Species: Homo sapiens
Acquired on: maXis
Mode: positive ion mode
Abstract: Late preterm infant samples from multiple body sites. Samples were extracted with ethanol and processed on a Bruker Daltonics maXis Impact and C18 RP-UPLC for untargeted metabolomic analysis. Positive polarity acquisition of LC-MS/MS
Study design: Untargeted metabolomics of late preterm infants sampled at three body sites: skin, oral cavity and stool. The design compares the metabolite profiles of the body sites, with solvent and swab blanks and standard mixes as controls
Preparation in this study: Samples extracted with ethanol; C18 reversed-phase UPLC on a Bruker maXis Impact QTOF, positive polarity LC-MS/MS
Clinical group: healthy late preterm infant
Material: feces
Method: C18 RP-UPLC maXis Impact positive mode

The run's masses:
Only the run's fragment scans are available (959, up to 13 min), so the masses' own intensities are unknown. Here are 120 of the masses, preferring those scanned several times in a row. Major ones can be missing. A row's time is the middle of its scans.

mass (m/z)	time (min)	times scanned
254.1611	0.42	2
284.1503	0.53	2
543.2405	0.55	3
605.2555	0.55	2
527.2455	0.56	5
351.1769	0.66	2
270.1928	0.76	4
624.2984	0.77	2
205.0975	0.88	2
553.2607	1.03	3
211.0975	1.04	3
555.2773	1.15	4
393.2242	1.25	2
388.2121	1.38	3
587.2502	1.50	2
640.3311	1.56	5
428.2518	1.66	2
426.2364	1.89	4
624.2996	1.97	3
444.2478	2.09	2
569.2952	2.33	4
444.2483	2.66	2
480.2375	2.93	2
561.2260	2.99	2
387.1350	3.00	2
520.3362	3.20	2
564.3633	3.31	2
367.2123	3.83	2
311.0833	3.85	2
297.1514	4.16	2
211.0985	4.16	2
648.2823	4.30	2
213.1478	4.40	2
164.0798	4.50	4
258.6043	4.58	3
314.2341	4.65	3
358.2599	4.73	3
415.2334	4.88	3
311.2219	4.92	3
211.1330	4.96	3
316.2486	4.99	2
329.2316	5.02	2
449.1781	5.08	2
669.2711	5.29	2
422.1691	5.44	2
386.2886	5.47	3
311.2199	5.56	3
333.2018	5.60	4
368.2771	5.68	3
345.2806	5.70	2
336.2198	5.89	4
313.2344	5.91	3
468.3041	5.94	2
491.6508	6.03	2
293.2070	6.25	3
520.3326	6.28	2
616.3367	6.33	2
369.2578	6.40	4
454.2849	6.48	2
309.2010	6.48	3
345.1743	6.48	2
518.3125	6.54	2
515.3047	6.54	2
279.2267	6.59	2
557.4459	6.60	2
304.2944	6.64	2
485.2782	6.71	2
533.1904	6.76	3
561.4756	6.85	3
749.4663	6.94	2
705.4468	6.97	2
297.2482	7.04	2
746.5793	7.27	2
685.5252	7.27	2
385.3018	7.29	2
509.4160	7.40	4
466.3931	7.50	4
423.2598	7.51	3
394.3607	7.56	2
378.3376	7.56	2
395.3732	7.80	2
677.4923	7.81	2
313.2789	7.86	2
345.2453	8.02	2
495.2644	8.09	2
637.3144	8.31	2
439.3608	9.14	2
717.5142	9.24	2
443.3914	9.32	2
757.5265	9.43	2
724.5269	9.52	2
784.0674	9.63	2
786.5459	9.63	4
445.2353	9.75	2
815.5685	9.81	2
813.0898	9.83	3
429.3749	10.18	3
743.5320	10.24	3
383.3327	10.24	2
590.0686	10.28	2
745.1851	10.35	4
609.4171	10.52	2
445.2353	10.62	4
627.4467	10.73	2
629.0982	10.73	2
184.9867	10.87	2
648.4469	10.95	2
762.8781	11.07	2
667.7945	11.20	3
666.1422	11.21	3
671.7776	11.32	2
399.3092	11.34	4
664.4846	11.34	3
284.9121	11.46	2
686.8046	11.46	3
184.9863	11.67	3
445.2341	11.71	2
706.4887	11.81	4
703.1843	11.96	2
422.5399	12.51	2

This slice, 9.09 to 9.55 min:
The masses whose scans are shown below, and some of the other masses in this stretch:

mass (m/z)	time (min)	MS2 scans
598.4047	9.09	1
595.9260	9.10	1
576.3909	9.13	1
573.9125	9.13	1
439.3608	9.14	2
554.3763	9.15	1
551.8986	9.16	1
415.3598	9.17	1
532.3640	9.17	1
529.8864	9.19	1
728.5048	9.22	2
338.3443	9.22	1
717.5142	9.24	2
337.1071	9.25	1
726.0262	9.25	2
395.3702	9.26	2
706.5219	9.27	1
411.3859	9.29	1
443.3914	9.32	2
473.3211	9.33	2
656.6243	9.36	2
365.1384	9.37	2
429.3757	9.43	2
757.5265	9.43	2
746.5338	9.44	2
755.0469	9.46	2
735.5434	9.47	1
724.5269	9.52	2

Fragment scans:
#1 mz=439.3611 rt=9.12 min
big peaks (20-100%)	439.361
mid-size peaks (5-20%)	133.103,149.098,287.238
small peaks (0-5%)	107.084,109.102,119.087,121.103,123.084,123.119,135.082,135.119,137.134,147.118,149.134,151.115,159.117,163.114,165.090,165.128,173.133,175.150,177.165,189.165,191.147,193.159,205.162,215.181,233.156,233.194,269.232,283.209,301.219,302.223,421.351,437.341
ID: Ion C30H47O2+, likely [M+H]+ of C30H46O2; structure open. Estimated probability 0.79. Class: Prenol lipids.
Assigned peaks:
109.102: C8H13+
119.087: C9H11+
121.103: C9H13+
133.103: C10H13+
135.082: C9H11O+
135.119: C10H15+
137.134: C10H17+
147.118: C11H15+
149.098: C10H13O+
149.134: C11H17+
159.117: C12H15+
165.128: C11H17O+
173.133: C13H17+
175.150: C13H19+
177.165: C13H21+
189.165: C14H21+
193.159: C13H21O+
215.181: C16H23+
233.156: C15H21O2+
283.209: C20H27O+
287.238: C20H31O+
301.219: C20H29O2+
421.351: C30H45O+ (loss of H2O)
439.361: C30H47O2+ (precursor)

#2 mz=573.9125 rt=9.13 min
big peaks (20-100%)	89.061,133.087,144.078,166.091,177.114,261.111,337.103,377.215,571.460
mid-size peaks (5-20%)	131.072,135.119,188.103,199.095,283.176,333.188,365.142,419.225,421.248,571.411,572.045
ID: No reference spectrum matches. No formula scored well. Small ions: 135.119 C10H15+, 89.061 C4H9O2+.

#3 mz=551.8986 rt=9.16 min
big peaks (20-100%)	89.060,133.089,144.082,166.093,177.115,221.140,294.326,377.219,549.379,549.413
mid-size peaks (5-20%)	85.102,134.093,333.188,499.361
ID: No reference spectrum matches. No formula scored well. Small ions: 144.082 C10H10N+, 89.060 C4H9O2+, 85.102 C6H13+.

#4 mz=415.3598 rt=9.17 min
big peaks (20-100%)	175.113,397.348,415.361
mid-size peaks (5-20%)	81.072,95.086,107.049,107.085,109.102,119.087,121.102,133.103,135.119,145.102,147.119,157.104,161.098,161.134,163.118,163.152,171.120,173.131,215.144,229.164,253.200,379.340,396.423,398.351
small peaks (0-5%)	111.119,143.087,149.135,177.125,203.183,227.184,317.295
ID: Ion C28H47O2+, likely [M+H]+ of C28H46O2; structure open. Estimated probability 0.77. Class: Steroids and steroid derivatives. This scan alone may not settle the call.
Assigned peaks:
95.086: C7H11+
107.049: C7H7O+
107.085: C8H11+
109.102: C8H13+
119.087: C9H11+
121.102: C9H13+
133.103: C10H13+
143.087: C11H11+
145.102: C11H13+
161.098: C11H13O+
161.134: C12H17+
175.113: C12H15O+
215.144: C15H19O+
379.340: C28H43+ (loss of 2 H2O)
397.348: C28H45O+ (loss of H2O)
415.361: C28H47O2+ (precursor)
Structure candidates for C28H46O2 [M+H]+, most likely first:
16% CC(C)C(C)CCC(C)C1CCC2C3C(C=O)=C4CC(O)CCC4(C)C3CCC12C
13% 7-Ketocampesterol, CC(C)C(C)CCC(C)C1CCC2C3C(=O)C=C4CC(O)CCC4(C)C3CCC12C
9% CCC(CCCC1CCC2C3C(=O)C=C4CC(O)CCC4(C)C3CCC12C)C(C)C
5% CC(CCCC(C)(C)C)C1CCC2C3C(=O)C=C4CC(O)CCC4(C)C3CCC12C
4% C=C1C(=CC=C2CCCC3(C)C2CCC3C(C)CCC(C)C(C)C)CC(O)CC1O
53% something else

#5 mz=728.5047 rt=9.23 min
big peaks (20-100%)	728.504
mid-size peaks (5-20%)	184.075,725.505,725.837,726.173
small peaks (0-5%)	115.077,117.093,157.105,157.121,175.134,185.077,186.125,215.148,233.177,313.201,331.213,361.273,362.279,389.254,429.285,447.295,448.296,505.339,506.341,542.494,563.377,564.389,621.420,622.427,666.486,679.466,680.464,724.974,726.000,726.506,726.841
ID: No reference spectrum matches. No formula scored well. Small ions: 117.093 C6H13O2+, 115.077 C6H11O2+.

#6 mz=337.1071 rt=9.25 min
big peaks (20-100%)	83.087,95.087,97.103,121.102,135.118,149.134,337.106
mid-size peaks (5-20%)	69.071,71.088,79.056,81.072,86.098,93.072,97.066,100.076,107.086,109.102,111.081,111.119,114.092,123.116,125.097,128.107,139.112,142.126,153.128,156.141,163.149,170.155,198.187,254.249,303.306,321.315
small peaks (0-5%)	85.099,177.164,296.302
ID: Tentative composition C18H18NaO5+. This scan alone may not settle the call.

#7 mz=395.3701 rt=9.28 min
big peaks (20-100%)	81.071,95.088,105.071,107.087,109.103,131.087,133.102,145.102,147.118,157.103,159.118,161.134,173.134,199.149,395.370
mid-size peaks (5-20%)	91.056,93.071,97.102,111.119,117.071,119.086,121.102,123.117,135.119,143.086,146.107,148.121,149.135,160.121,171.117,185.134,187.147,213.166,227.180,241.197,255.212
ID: Ion C29H47+, likely [M+H-2H2O]+ of C29H50O2; structure open. Estimated probability 0.90.
Assigned peaks:
81.071: C6H9+
91.056: C7H7+
93.071: C7H9+
95.088: C7H11+
97.102: C7H13+
105.071: C8H9+
107.087: C8H11+
109.103: C8H13+
117.071: C9H9+
119.086: C9H11+
121.102: C9H13+
123.117: C9H15+
131.087: C10H11+
133.102: C10H13+
135.119: C10H15+
143.086: C11H11+
145.102: C11H13+
147.118: C11H15+
149.135: C11H17+
157.103: C12H13+
159.118: C12H15+
161.134: C12H17+
171.117: C13H15+
173.134: C13H17+
185.134: C14H17+
199.149: C15H19+
213.166: C16H21+
227.180: C17H23+
241.197: C18H25+
255.212: C19H27+
395.370: C29H47+ (precursor)

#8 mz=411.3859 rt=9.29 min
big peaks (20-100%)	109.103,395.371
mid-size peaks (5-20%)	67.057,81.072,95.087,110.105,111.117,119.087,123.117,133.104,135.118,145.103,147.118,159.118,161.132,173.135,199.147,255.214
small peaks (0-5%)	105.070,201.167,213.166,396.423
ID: Ion C26H51O3+, likely [M+H]+ of C26H50O3; structure open. This scan alone may not settle the call. Estimated probability 0.88.
Assigned peaks:
95.087: C7H11+
105.070: C8H9+
109.103: C8H13+
111.117: C8H15+
119.087: C9H11+
123.117: C9H15+
135.118: C10H15+
145.103: C11H13+
147.118: C11H15+
159.118: C12H15+
161.132: C12H17+
173.135: C13H17+
201.167: C15H21+

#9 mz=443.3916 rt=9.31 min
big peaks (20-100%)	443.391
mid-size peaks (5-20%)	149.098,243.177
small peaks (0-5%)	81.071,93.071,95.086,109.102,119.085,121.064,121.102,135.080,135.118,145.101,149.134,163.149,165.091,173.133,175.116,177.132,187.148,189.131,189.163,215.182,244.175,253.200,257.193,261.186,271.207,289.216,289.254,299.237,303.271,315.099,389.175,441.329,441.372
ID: Tentative composition C30H51O2+. Estimated probability 0.84.
Assigned peaks:
81.071: C6H9+
93.071: C7H9+
95.086: C7H11+
109.102: C8H13+
119.085: C9H11+
121.102: C9H13+
135.080: C9H11O+
135.118: C10H15+
145.101: C11H13+
149.098: C10H13O+
149.134: C11H17+
163.149: C12H19+
165.091: C10H13O2+
173.133: C13H17+
187.148: C14H19+
189.163: C14H21+
215.182: C16H23+
243.177: C17H23O+
257.193: C18H25O+
261.186: C17H25O2+
271.207: C19H27O+
289.216: C19H29O2+
289.254: C20H33O+
299.237: C21H31O+
303.271: C21H35O+
443.391: C30H51O2+ (precursor)

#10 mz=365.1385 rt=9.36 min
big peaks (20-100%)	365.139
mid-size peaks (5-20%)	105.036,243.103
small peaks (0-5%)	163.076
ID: Tentative composition C20H22NaO5+. This scan alone may not settle the call. Estimated probability 0.86.
Assigned peaks:
105.036: C7H5O+
163.076: C10H11O2+
243.103: C15H15O3+
365.139: C20H22NaO5+ (precursor)

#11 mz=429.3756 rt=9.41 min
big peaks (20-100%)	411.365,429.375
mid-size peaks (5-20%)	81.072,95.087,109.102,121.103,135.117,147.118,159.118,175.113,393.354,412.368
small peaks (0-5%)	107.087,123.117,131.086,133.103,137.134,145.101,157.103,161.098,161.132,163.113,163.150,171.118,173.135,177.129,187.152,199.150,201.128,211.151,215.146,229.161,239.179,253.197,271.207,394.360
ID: [M+H]+ of C29H48O2; a weak lead is CCC(CCC(C)C1CCC2C3C(=O)C=C4CC(O)CCC4(C)C3CCC12C)C(C)C or something close to it. Estimated probability 0.51. Class: Steroids and steroid derivatives.
Assigned peaks:
95.087: C7H11+
107.087: C8H11+
109.102: C8H13+
121.103: C9H13+
123.117: C9H15+
131.086: C10H11+
133.103: C10H13+
135.117: C10H15+
137.134: C10H17+
145.101: C11H13+
147.118: C11H15+
157.103: C12H13+
159.118: C12H15+
161.098: C11H13O+
161.132: C12H17+
163.113: C11H15O+
163.150: C12H19+
171.118: C13H15+
173.135: C13H17+
175.113: C12H15O+
177.129: C12H17O+
199.150: C15H19+
201.128: C14H17O+
211.151: C16H19+
215.146: C15H19O+
229.161: C16H21O+
271.207: C19H27O+
393.354: C29H45+ (loss of 2 H2O)
411.365: C29H47O+ (loss of H2O)
429.375: C29H49O2+ (precursor)
Structure candidates for C29H48O2 [M+H]+, most likely first:
24% CCC(CCC(C)C1CCC2C3C(=O)C=C4CC(O)CCC4(C)C3CCC12C)C(C)C
10% 6alpha-hydroxystigmast-4-en-3-one, CCC(CCC(C)C1CCC2C3CC(O)C4=CC(=O)CCC4(C)C3CCC12C)C(C)C
5% CCC(CCC(C)C1CCC2C3C(C=O)=C4CC(O)CCC4(C)C3CCC12C)C(C)C
61% something else

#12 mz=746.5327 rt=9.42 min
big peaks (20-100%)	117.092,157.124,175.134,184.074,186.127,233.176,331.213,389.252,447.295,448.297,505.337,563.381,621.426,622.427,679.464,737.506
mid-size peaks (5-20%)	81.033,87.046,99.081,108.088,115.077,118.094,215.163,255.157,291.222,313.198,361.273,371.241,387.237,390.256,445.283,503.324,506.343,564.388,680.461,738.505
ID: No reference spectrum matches. No formula scored well. Small ions: 87.046 C4H7O2+.

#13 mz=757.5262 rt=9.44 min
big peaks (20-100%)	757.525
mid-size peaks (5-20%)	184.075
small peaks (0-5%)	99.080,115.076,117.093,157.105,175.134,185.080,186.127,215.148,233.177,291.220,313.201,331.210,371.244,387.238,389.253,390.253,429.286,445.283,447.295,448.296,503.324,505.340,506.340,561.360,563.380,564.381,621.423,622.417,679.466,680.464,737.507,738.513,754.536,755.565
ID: Tentative composition C42H75N2NaO6P+. Another ion of the same compound would help confirm this. Estimated probability 0.83.
Assigned peaks:
99.080: C6H11O+
115.076: C6H11O2+
117.093: C6H13O2+
175.134: C9H19O3+
186.127: C11H17NNa+
387.238: C17H37N2NaO4P+
447.295: C20H45N2NaO5P+
757.525: C42H75N2NaO6P+ (precursor)

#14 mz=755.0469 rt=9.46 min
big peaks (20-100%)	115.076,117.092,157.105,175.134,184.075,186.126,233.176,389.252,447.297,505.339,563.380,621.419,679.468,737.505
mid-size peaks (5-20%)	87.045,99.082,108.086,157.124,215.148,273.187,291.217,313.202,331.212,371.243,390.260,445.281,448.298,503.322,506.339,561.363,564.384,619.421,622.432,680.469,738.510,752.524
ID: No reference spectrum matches. No formula scored well. Small ions: 157.124 C9H17O2+, 99.082 C6H11O+, 87.045 C4H7O2+.

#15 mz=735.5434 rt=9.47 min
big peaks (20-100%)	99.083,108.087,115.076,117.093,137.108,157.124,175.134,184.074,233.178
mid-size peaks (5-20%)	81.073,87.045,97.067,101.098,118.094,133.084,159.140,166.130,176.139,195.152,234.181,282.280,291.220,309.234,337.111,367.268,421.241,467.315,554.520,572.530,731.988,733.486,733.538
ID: Tentative composition C42H76N2O6P+. This scan alone may not settle the call. Estimated probability 0.82.
Assigned peaks:
87.045: C4H7O2+
115.076: C6H11O2+
117.093: C6H13O2+
157.124: C9H17O2+
159.140: C9H19O2+
175.134: C9H19O3+
184.074: C5H15NO4P+
282.280: C18H36NO+
367.268: C25H35O2+

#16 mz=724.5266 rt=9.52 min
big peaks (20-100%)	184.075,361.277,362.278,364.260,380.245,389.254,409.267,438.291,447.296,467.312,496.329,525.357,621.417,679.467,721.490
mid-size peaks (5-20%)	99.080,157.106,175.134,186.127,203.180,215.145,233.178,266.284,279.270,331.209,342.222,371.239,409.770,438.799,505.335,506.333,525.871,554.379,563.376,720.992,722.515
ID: Tentative composition C41H75NO7P+. Estimated probability 0.89. Class: Glycerophospholipids. This scan alone may not settle the call.
Assigned peaks:
99.080: C6H11O+
175.134: C9H19O3+
184.075: C5H15NO4P+
186.127: C13H16N+
203.180: C15H23+
215.145: C15H19O+
266.284: C18H36N+
279.270: C19H35O+
331.209: C24H27O+
361.277: C23H37O3+
364.260: C18H39NO4P+
467.312: C23H48O7P+
679.467: C39H68O7P+ (loss of C2H7N)

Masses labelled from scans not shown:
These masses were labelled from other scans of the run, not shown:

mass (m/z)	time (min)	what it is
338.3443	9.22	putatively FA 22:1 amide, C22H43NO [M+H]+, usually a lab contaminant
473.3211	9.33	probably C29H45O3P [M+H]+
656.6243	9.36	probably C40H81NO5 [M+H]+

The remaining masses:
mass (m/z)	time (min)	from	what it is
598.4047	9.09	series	likely an ethoxylated polymer, one of a series 44.026 Da apart in neutral mass
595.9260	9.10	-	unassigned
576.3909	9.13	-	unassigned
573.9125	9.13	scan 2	unassigned
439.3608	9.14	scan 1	probably C30H46O2 [M+H]+
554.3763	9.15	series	likely an ethoxylated polymer, one of a series 44.026 Da apart in neutral mass
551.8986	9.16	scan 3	unassigned
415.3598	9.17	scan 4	probably C28H46O2 [M+H]+
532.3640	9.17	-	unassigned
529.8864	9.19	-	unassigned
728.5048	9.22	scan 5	unassigned
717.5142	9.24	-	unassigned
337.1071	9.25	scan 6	tentatively C18H18NaO5+
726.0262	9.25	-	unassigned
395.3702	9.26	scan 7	probably C29H50O2 [M+H-2H2O]+
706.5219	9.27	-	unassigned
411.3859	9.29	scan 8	probably C26H50O3 [M+H]+
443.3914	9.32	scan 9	tentatively C30H51O2+
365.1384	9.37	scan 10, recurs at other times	tentatively C20H22NaO5+ (perhaps background, or a peak's tail)
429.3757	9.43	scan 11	tentatively CCC(CCC(C)C1CCC2C3C(=O)C=C4CC(O)CCC4(C)C3CCC12C)C(C)C or an isomer, C29H48O2 [M+H]+
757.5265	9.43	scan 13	tentatively C42H75N2NaO6P+
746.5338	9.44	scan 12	unassigned
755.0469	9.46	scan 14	unassigned
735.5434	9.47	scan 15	tentatively C42H76N2O6P+
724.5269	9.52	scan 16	tentatively C41H75NO7P+